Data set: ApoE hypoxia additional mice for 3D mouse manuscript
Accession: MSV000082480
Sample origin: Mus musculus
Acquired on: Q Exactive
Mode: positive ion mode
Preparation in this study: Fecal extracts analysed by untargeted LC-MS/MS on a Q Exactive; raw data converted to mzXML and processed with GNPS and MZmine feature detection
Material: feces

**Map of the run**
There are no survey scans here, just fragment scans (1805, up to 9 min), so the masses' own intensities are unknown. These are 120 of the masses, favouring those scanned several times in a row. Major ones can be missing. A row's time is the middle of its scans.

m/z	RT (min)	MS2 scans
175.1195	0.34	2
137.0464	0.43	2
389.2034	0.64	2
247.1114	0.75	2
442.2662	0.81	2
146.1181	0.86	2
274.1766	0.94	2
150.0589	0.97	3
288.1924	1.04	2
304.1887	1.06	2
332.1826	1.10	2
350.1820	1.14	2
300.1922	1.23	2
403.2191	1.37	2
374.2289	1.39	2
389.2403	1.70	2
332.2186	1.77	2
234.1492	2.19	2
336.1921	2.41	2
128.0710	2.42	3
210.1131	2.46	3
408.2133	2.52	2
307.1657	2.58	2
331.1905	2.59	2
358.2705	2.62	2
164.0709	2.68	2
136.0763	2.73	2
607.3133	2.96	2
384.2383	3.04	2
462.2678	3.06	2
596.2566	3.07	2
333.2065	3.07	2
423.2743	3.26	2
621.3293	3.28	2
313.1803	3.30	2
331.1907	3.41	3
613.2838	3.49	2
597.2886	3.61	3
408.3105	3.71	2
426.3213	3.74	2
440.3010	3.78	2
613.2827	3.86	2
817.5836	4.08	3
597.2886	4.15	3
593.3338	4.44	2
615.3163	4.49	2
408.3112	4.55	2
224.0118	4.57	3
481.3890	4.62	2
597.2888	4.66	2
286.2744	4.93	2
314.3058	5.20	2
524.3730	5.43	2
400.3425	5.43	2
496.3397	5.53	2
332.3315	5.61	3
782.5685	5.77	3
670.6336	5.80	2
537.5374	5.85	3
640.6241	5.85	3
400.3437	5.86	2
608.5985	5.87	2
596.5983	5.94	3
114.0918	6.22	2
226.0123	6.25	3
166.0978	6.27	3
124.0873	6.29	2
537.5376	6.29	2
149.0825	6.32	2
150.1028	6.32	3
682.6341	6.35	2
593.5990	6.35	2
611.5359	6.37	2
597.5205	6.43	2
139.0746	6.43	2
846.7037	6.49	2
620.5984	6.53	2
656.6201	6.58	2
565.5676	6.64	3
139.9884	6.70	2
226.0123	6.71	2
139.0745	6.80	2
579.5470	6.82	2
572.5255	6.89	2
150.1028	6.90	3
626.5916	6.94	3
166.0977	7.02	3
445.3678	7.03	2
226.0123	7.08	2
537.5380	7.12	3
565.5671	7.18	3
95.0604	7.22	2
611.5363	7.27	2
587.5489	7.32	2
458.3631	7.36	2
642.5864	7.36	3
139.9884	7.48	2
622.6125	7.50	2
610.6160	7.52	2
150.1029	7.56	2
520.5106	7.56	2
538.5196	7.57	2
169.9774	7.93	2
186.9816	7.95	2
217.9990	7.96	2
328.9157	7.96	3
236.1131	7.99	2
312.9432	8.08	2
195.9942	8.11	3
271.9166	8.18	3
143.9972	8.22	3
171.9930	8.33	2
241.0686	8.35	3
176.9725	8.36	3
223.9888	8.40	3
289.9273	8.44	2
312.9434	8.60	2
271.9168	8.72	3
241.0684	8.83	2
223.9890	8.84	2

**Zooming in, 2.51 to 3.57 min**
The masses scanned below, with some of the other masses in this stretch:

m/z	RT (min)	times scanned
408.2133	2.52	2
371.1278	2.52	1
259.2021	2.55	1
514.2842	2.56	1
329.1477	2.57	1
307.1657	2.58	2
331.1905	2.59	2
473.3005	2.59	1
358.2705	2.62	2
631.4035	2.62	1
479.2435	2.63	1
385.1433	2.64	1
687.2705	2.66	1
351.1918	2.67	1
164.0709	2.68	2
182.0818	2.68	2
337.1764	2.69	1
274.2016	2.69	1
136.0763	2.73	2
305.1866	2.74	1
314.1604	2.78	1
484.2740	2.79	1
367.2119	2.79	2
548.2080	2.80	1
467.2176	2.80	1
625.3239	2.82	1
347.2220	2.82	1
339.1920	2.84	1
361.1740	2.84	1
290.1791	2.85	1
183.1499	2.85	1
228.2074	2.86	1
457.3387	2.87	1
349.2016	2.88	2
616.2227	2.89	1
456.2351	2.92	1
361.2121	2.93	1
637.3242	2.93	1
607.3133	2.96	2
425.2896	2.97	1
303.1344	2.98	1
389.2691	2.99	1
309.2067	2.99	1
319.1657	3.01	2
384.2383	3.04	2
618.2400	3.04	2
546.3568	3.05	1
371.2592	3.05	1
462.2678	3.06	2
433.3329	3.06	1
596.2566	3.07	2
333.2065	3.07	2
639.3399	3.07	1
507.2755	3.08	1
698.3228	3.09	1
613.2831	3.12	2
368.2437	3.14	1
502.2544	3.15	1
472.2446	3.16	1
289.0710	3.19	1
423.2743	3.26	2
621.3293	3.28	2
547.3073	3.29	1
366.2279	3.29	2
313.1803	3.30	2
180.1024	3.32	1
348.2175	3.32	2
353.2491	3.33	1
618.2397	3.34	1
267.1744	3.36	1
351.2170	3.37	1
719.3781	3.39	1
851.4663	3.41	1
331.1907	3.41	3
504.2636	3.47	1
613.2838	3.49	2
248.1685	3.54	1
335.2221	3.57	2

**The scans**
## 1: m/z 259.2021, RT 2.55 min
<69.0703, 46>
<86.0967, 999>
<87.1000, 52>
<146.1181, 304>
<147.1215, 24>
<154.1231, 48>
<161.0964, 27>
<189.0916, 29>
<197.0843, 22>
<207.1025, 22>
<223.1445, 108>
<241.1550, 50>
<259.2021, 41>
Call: [M+H]+ of C13H26N2O3; a weak lead is Leu-leu-ome, COC(=O)C(CC(C)C)NC(=O)C(N)CC(C)C or something close to it. Confidence 0.50. Likely class: Carboxylic acids and derivatives.
Assigned peaks: 69.0703 C5H9+; 86.0967 C5H12N+; 146.1181 C7H16NO2+; 154.1231 C9H16NO+; 259.2021 C13H27N2O3+ (precursor)

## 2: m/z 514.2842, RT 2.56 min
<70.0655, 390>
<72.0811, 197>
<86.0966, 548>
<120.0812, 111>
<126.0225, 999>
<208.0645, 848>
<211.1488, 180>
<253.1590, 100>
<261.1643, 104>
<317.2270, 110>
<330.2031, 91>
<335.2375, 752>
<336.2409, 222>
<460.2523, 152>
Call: Composition C26H44NO7S+; not identified further. Confidence 0.97. Likely class: Steroids and steroid derivatives. A better scan would help confirm this.
Assigned peaks: 70.0655 C4H8N+; 72.0811 C4H10N+; 86.0966 C5H12N+; 120.0812 C8H10N+; 126.0225 C2H8NO3S+; 208.0645 C7H14NO4S+; 211.1488 C16H19+; 253.1590 C18H21O+; 261.1643 C20H21+; 317.2270 C24H29+; 335.2375 C24H31O+; 460.2523 C26H38NO4S+

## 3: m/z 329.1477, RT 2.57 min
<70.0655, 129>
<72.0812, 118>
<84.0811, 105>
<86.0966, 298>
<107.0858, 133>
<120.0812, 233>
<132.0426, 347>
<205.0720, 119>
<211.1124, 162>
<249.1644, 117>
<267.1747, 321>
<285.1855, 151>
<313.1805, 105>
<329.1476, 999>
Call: Fragments with one fitting formula: 120.0812 C8H10N+, 107.0858 C8H11+, 86.0966 C5H12N+, 84.0811 C5H10N+, 72.0812 C4H10N+, 70.0655 C4H8N+. Commonly read as 120.0812 (phenylalanine immonium), 86.0966 (leucine or isoleucine immonium), 84.0811 (lysine or pipecolate immonium), though other structures fit. No confident formula. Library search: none.

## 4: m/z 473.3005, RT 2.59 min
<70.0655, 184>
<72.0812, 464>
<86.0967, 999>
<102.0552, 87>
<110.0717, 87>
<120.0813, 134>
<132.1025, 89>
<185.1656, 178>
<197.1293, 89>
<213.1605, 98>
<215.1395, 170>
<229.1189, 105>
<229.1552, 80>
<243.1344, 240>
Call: Likely formula C22H40N4O7 ([M+H]+, ion C22H41N4O7+). Confidence 0.72.
Assigned peaks: 70.0655 C4H8N+; 72.0812 C4H10N+; 86.0967 C5H12N+; 102.0552 C4H8NO2+; 110.0717 C5H8N3+; 120.0813 C8H10N+; 132.1025 C6H14NO2+; 185.1656 C10H21N2O+; 197.1293 C10H17N2O2+; 213.1605 C11H21N2O2+; 215.1395 C10H19N2O3+; 229.1189 C10H17N2O4+; 229.1552 C11H21N2O3+; 243.1344 C11H19N2O4+

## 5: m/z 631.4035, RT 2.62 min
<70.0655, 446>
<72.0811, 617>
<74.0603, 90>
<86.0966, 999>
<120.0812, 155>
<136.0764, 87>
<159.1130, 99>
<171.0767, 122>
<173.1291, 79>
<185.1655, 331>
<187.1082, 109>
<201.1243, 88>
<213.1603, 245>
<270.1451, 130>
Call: [M+H]+ of C29H54N6O9; a weak lead is CC(C)CC(N)C(=O)NC(C(=O)NC(C(=O)NC(C(=O)NC(CO)C(=O)NC(CC(C)C)C(=O)O)C(C)C)C(C)O)C(C)C or something close to it. Confidence 0.51.
Assigned peaks: 70.0655 C4H8N+; 72.0811 C4H10N+; 74.0603 C3H8NO+; 86.0966 C5H12N+; 120.0812 C8H10N+; 136.0764 C8H10NO+; 159.1130 C7H15N2O2+; 171.0767 C7H11N2O3+; 173.1291 C8H17N2O2+; 185.1655 C10H21N2O+; 187.1082 C8H15N2O3+; 201.1243 C9H17N2O3+; 213.1603 C11H21N2O2+; 270.1451 C12H20N3O4+

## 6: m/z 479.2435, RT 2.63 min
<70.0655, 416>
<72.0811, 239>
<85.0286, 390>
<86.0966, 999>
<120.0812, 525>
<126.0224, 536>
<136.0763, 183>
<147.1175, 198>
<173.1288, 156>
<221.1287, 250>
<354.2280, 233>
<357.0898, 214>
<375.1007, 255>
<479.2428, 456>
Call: Fragments with one fitting formula: 173.1288 C8H17N2O2+, 147.1175 C11H15+, 136.0763 C8H10NO+, 120.0812 C8H10N+, 86.0966 C5H12N+, 85.0286 C4H5O2+, 72.0811 C4H10N+, 70.0655 C4H8N+. Commonly read as 136.0763 (tyrosine immonium), 120.0812 (phenylalanine immonium), 86.0966 (leucine or isoleucine immonium), though other structures fit. Ranked ion formulas (unconfirmed): C21H39N2O8S+, score 0.13. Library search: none.

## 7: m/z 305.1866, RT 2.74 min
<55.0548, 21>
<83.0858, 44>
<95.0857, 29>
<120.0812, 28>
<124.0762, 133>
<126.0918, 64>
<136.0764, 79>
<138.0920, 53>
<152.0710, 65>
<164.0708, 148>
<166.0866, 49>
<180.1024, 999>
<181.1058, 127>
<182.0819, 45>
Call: Composition C17H25N2O3+; not identified further. A better scan would help confirm this. Confidence 0.93.
Assigned peaks: 83.0858 C6H11+; 124.0762 C7H10NO+; 126.0918 C7H12NO+; 136.0764 C8H10NO+; 138.0920 C8H12NO+; 152.0710 C8H10NO2+; 164.0708 C9H10NO2+; 166.0866 C9H12NO2+; 180.1024 C10H14NO2+; 182.0819 C9H12NO3+

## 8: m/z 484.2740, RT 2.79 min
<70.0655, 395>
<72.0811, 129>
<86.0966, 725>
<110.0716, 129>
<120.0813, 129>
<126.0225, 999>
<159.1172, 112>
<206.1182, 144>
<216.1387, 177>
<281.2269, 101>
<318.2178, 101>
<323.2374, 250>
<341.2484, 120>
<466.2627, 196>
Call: Likely formula C25H41NO6S ([M+H]+, ion C25H42NO6S+). Confidence 0.79. Likely class: Steroids and steroid derivatives.
Assigned peaks: 70.0655 C4H8N+; 72.0811 C4H10N+; 86.0966 C5H12N+; 120.0813 C8H10N+; 126.0225 C2H8NO3S+; 159.1172 C12H15+; 206.1182 C12H16NO2+; 216.1387 C14H18NO+; 281.2269 C21H29+; 323.2374 C23H31O+; 341.2484 C23H33O2+; 466.2627 C25H40NO5S+

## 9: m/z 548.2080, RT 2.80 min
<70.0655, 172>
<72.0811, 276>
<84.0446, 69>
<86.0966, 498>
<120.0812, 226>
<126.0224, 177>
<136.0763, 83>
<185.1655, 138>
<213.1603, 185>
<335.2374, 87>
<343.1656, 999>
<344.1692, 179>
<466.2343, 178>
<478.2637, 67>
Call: Fragments with one fitting formula: 136.0763 C8H10NO+, 120.0812 C8H10N+, 86.0966 C5H12N+, 84.0446 C4H6NO+, 72.0811 C4H10N+, 70.0655 C4H8N+. Commonly read as 120.0812 (phenylalanine immonium), 86.0966 (leucine or isoleucine immonium), 70.0655 (proline immonium), though other structures fit. No confident formula. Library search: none.

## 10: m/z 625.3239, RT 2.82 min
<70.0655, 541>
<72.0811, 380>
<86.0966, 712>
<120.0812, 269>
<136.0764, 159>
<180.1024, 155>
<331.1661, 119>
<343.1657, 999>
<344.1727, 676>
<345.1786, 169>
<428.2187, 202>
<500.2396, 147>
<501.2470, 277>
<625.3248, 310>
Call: Best ion formula, uncertain: C33H45N4O8+. Another ion of the same compound would help confirm this. Confidence 0.82.
Assigned peaks: 70.0655 C4H8N+; 72.0811 C4H10N+; 86.0966 C5H12N+; 120.0812 C8H10N+; 136.0764 C8H10NO+; 180.1024 C10H14NO2+; 331.1661 C18H23N2O4+; 343.1657 C19H23N2O4+; 344.1727 C16H26NO7+; 428.2187 C23H30N3O5+; 500.2396 C26H34N3O7+; 501.2470 C26H35N3O7+•; 625.3248 C33H45N4O8+ (precursor)

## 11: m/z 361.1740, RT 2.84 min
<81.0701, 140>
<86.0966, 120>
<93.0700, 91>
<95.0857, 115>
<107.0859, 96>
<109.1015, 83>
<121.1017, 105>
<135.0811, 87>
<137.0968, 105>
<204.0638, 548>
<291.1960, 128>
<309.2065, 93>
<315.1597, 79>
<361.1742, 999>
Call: Best ion formula, uncertain: C17H26N2NaO5+. Another ion of the same compound would help confirm this. Confidence 0.77.
Assigned peaks: 81.0701 C6H9+; 86.0966 C5H12N+; 93.0700 C7H9+; 95.0857 C7H11+; 107.0859 C8H11+; 109.1015 C8H13+; 121.1017 C9H13+; 135.0811 C9H11O+; 137.0968 C9H13O+; 204.0638 C9H11NNaO3+; 361.1742 C17H26N2NaO5+ (precursor)

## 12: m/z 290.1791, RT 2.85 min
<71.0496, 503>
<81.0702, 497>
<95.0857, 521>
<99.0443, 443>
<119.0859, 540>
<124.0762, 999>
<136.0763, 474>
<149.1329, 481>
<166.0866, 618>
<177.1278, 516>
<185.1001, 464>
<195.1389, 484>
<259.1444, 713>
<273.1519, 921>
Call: Mass differences fit NH3 to 273.1519. Fragments with one fitting formula: 99.0443 C5H7O2+, 95.0857 C7H11+, 81.0702 C6H9+, 71.0496 C4H7O+. No confident formula. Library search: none.

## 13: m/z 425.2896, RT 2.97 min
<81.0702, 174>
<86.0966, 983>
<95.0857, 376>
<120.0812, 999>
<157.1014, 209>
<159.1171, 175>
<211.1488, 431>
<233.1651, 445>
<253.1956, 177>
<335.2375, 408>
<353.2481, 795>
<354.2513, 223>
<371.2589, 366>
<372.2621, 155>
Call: Mass differences fit 3 H2O to 371.2589. Fragments with one fitting formula: 159.1171 C12H15+, 157.1014 C12H13+, 120.0812 C8H10N+, 95.0857 C7H11+, 86.0966 C5H12N+, 81.0702 C6H9+. Commonly read as 120.0812 (phenylalanine immonium), 86.0966 (leucine or isoleucine immonium), though other structures fit. No confident formula. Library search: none.

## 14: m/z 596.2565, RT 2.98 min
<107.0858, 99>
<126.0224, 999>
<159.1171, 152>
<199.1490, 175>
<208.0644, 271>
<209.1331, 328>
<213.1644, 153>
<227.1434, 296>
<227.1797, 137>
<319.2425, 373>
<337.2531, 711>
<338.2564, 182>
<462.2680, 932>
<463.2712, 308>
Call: [M+H]+ of C26H45NO10S2; a weak lead is 3-Sulfocholyltaurine, CC(CCC(=O)NCCS(=O)(=O)O)C1CCC2C3C(O)CC4CC(OS(=O)(=O)O)CCC4(C)C3CC(O)C12C or something close to it. Confidence 0.52. Likely class: Steroids and steroid derivatives.
Assigned peaks: 107.0858 C8H11+; 126.0224 C2H8NO3S+; 159.1171 C12H15+; 199.1490 C15H19+; 208.0644 C7H14NO4S+; 209.1331 C16H17+; 213.1644 C16H21+; 227.1434 C16H19O+; 227.1797 C17H23+; 319.2425 C24H31+; 337.2531 C24H33O+
Structure candidates for C26H45NO10S2 [M+H]+, most likely first: 3-Sulfocholyltaurine, CC(CCC(=O)NCCS(=O)(=O)O)C1CCC2C3C(O)CC4CC(OS(=O)(=O)O)CCC4(C)C3CC(O)C12C 0.40; CC(CCC(=O)NCCS(=O)(=O)O)C1CCC2C3C(OS(=O)(=O)O)CC4CC(O)CCC4(C)C3CC(O)C12C 0.13; CC(CCC(=O)NCCS(=O)(=O)O)C1CCC2C3C(OS(=O)(=O)O)C(O)C4CC(O)CCC4(C)C3CCC12C 0.06; not listed 0.41

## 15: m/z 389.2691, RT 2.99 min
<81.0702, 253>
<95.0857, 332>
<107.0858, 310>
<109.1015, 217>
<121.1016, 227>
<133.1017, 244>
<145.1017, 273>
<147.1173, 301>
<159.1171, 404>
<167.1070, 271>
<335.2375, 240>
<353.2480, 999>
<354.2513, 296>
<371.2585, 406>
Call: Mass differences fit H2O to 371.2585, 2 H2O to 353.2480, 3 H2O to 335.2375. Fragments with one fitting formula: 159.1171 C12H15+, 147.1173 C11H15+, 145.1017 C11H13+, 133.1017 C10H13+, 121.1016 C9H13+, 109.1015 C8H13+, 107.0858 C8H11+, 95.0857 C7H11+, 81.0702 C6H9+. No confident formula. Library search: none.

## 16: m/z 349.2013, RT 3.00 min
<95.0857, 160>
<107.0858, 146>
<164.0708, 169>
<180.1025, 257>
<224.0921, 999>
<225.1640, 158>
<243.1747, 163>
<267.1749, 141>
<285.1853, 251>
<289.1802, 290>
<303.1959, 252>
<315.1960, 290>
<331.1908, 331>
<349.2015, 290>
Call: Composition C20H29O5+; not identified further. Confidence 0.98.
Assigned peaks: 95.0857 C7H11+; 107.0858 C8H11+; 225.1640 C17H21+; 243.1747 C17H23O+; 267.1749 C19H23O+; 285.1853 C19H25O2+; 289.1802 C18H25O3+; 303.1959 C19H27O3+; 331.1908 C20H27O4+; 349.2015 C20H29O5+ (precursor)

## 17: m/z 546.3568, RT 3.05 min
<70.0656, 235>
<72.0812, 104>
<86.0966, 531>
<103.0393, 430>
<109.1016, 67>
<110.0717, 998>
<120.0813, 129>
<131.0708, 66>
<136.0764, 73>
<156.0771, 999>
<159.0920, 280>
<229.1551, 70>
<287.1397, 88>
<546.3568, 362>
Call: Tentatively CC(CCC(=O)O)C1CCC2C3C(O)CC4CC(NC(Cc5cnc[nH]5)C(=O)O)CCC4(C)C3CC(O)C12C (C30H47N3O6, [M+H]+). Confidence 0.55. Likely class: Carboxylic acids and derivatives.
Assigned peaks: 70.0656 C4H8N+; 72.0812 C4H10N+; 86.0966 C5H12N+; 103.0393 C4H7O3+; 109.1016 C8H13+; 110.0717 C5H8N3+; 120.0813 C8H10N+; 131.0708 C6H11O3+; 136.0764 C8H10NO+; 156.0771 C6H10N3O2+; 159.0920 C10H11N2+; 229.1551 C11H21N2O3+; 287.1397 C16H19N2O3+; 546.3568 C30H48N3O6+ (precursor)
Structure candidates for C30H47N3O6 [M+H]+, most likely first: CC(CCC(=O)O)C1CCC2C3C(O)CC4CC(NC(Cc5cnc[nH]5)C(=O)O)CCC4(C)C3CC(O)C12C 0.55; not listed 0.45

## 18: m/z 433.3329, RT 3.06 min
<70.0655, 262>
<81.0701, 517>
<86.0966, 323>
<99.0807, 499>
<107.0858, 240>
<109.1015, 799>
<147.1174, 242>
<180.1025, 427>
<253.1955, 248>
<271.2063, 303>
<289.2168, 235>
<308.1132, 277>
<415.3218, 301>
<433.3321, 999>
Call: Mass differences fit H2O to 415.3218. Fragments with one fitting formula: 147.1174 C11H15+, 109.1015 C8H13+, 107.0858 C8H11+, 99.0807 C6H11O+, 86.0966 C5H12N+, 81.0701 C6H9+, 70.0655 C4H8N+. Commonly read as 86.0966 (leucine or isoleucine immonium), 70.0655 (proline immonium), though other structures fit. No confident formula. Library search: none.

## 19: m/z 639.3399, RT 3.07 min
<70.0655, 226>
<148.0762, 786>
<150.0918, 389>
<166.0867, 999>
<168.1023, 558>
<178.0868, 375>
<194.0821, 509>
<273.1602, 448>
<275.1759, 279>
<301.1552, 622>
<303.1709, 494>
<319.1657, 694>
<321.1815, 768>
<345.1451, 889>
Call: Fragments with one fitting formula: 150.0918 C9H12NO+, 70.0655 C4H8N+. Commonly read as 70.0655 (proline immonium), though other structures fit. No confident formula. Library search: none.

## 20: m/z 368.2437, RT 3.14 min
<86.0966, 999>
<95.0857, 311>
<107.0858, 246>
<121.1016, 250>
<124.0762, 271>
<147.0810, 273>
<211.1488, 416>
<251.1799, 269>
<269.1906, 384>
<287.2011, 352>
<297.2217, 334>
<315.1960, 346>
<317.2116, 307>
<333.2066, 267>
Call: Best ion formula, uncertain: C20H34NO5+. Confidence 0.85.
Assigned peaks: 95.0857 C7H11+; 107.0858 C8H11+; 121.1016 C9H13+; 147.0810 C10H11O+; 251.1799 C19H23+; 269.1906 C19H25O+; 287.2011 C19H27O2+; 315.1960 C20H27O3+; 333.2066 C20H29O4+

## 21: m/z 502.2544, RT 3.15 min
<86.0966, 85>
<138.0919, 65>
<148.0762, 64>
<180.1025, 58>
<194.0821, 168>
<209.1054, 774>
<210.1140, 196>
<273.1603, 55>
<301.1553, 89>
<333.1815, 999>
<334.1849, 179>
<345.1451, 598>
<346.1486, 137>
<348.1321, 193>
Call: Fragments with one fitting formula: 138.0919 C8H12NO+, 86.0966 C5H12N+. No confident formula. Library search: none.

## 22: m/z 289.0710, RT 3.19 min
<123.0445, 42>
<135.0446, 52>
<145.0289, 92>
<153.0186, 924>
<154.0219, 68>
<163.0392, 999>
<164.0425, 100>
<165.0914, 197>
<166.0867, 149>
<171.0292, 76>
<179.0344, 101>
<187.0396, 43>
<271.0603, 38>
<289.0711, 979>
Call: [M+H]+ of C15H12O6; probably Eriodictyol, O=C1CC(c2ccc(O)c(O)c2)Oc2cc(O)cc(O)c21 or a near isomer. Confidence 0.87. Likely class: Linear 1,3-diarylpropanoids.
Assigned peaks: 123.0445 C7H7O2+; 135.0446 C8H7O2+; 145.0289 C9H5O2+; 153.0186 C7H5O4+; 163.0392 C9H7O3+; 171.0292 C7H7O5+; 179.0344 C9H7O4+; 187.0396 C11H7O3+; 289.0711 C15H13O6+ (precursor)
Structure candidates for C15H12O6 [M+H]+, most likely first: Eriodictyol, O=C1CC(c2ccc(O)c(O)c2)Oc2cc(O)cc(O)c21 0.46; 2',3,4,4',6'-pentahydroxychalcone, O=C(C=Cc1ccc(O)c(O)c1)c1c(O)cc(O)cc1O 0.22; not listed 0.32

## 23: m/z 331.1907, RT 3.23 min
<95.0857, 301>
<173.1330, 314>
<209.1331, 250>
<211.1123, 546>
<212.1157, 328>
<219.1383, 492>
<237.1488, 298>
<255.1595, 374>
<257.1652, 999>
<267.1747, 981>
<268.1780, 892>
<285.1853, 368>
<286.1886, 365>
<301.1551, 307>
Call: Composition C20H27O4+; not identified further. Confidence 1.00.
Assigned peaks: 95.0857 C7H11+; 173.1330 C13H17+; 209.1331 C16H17+; 211.1123 C15H15O+; 219.1383 C14H19O2+; 237.1488 C14H21O3+; 255.1595 C14H23O4+; 267.1747 C19H23O+; 285.1853 C19H25O2+

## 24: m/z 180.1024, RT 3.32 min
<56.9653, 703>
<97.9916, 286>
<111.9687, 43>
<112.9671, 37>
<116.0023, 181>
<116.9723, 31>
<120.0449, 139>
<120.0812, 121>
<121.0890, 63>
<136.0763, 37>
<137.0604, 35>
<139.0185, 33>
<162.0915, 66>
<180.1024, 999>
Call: Composition C10H14NO2+; not identified further. A better scan would help confirm this.

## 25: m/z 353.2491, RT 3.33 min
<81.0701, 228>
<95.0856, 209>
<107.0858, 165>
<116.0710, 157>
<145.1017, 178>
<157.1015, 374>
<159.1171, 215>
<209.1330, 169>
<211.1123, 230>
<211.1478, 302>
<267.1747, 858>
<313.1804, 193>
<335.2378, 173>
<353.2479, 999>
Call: Best ion formula, uncertain: C24H33O2+. Possibly formed in the source. Confidence 0.79.
Assigned peaks: 81.0701 C6H9+; 95.0856 C7H11+; 107.0858 C8H11+; 145.1017 C11H13+; 157.1015 C12H13+; 159.1171 C12H15+; 209.1330 C16H17+; 211.1123 C15H15O+; 211.1478 C16H19+; 267.1747 C19H23O+; 335.2378 C24H31O+; 353.2479 C24H33O2+ (precursor)

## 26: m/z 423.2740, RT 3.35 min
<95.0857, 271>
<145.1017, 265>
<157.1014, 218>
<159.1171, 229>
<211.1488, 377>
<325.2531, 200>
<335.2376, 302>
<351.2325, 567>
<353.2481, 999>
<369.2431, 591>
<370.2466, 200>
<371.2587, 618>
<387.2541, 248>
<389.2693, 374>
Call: Level 3: related to the [M+H]+ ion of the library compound, COC(=O)CCC(C)C1CCC2C3C(O)CC4CC(O)CCC4(C)C3CC(=O)C12C, with +O -CH2 (+1.9793 Da). Ion C24H39O6+, neutral C24H38O6. The link is tentative.
Assigned peaks: 95.0857 C7H11+; 145.1017 C11H13+; 157.1014 C12H13+; 159.1171 C12H15+; 211.1488 C16H19+; 325.2531 C23H33O+; 369.2431 C24H33O3+; 387.2541 C24H35O4+

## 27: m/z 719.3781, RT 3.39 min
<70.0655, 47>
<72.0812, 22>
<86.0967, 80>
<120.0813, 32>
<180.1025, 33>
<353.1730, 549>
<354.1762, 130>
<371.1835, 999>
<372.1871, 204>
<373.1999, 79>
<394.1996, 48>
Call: Best ion formula, uncertain: C40H56NaO10+. Confidence 0.88. Likely class: Prenol lipids.
Assigned peaks: 353.1730 C20H26NaO4+; 371.1835 C20H28NaO5+; 373.1999 C20H30NaO5+

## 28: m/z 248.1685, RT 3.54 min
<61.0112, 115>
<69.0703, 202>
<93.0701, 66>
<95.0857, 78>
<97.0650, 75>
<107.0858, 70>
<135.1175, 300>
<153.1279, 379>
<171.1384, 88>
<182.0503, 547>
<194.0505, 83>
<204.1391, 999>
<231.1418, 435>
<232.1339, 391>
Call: Mass differences fit NH3 to 231.1418. Fragments with one fitting formula: 171.1384 C10H19O2+, 69.0703 C5H9+. No confident formula. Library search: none.

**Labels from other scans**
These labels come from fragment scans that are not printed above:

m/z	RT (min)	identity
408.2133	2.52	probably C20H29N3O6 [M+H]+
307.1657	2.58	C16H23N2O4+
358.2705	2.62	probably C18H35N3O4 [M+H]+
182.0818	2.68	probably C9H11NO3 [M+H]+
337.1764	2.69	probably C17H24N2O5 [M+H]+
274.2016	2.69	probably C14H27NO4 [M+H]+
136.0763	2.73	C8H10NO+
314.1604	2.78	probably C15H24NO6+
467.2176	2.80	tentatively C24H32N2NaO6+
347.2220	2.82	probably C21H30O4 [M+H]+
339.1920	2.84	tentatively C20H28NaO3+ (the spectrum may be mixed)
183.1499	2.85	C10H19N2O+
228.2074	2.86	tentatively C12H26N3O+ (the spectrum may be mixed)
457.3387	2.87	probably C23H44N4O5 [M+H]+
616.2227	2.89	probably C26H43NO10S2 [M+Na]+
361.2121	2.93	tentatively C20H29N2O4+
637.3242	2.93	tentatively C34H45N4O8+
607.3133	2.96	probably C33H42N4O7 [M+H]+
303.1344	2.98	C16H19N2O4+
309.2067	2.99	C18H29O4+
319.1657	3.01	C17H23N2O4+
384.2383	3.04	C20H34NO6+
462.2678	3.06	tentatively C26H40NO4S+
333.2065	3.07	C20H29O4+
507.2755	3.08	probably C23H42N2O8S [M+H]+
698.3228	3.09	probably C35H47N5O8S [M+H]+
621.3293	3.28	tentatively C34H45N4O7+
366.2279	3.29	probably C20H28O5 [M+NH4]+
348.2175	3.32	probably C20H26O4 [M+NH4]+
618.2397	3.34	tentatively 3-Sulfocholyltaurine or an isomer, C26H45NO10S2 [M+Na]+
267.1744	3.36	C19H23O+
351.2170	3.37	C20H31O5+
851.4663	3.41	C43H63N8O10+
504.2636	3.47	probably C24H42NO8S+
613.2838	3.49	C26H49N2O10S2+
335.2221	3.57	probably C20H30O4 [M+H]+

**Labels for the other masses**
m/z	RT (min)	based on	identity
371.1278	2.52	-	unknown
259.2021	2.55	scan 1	tentatively Leu-leu-ome or an isomer, C13H26N2O3 [M+H]+
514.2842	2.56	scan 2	probably C26H44NO7S+
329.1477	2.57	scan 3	unknown
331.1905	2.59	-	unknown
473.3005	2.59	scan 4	probably C22H40N4O7 [M+H]+
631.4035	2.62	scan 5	tentatively CC(C)CC(N)C(=O)NC(C(=O)NC(C(=O)NC(C(=O)NC(CO)C(=O)NC(CC(C)C)C(=O)O)C(C)C)C(C)O)C(C)C or an isomer, C29H54N6O9 [M+H]+
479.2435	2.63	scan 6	unknown
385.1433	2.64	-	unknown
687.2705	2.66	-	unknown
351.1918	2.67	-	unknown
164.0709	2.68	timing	probably [M+H-H2O]+ of the molecule that gives 182.0818 (C9H11NO3)
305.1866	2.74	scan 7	probably C17H25N2O3+
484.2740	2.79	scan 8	probably C25H41NO6S [M+H]+
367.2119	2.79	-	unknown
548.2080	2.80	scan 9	unknown
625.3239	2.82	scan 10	tentatively C33H45N4O8+
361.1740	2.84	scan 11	tentatively C17H26N2NaO5+
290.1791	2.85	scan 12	unknown
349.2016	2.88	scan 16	C20H29O5+
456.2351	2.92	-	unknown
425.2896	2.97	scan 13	unknown
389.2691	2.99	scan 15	unknown
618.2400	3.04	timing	probably [M+Na]+ of the molecule that gives 596.2566 (tentatively 3-Sulfocholyltaurine or an isomer)
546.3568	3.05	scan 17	tentatively CC(CCC(=O)O)C1CCC2C3C(O)CC4CC(NC(Cc5cnc[nH]5)C(=O)O)CCC4(C)C3CC(O)C12C, C30H47N3O6 [M+H]+
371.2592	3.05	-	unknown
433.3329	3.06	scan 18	unknown
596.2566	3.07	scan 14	tentatively 3-Sulfocholyltaurine or an isomer, C26H45NO10S2 [M+H]+
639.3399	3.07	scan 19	unknown
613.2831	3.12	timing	probably [M+NH4]+ of the molecule that gives 596.2566 (tentatively 3-Sulfocholyltaurine or an isomer)
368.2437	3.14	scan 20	tentatively C20H34NO5+
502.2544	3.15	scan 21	unknown
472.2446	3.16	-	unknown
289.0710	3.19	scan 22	likely Eriodictyol or an isomer, C15H12O6 [M+H]+
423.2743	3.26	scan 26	probably C24H38O6 [M+H]+
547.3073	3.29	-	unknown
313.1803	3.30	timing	probably [M+H-2H2O]+ of the molecule that gives 366.2279 (C20H28O5)
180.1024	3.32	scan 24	probably C10H14NO2+
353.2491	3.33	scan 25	tentatively C24H33O2+
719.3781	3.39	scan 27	tentatively C40H56NaO10+
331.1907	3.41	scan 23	C20H27O4+
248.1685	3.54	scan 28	unknown

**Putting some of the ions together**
- At 2.68 min, 2 masses probably come from one molecule, C9H11NO3: 182.0818 [M+H]+ and 164.0709 [M+H-H2O]+.
- At 3.07 min, 3 masses probably come from one molecule, tentatively 3-Sulfocholyltaurine or an isomer (C26H45NO10S2): 596.2566 [M+H]+, 618.2400 [M+Na]+ and 613.2831 [M+NH4]+.
- At 3.29 min, 2 masses probably come from one molecule, C20H28O5: 366.2279 [M+NH4]+ and 313.1803 [M+H-2H2O]+.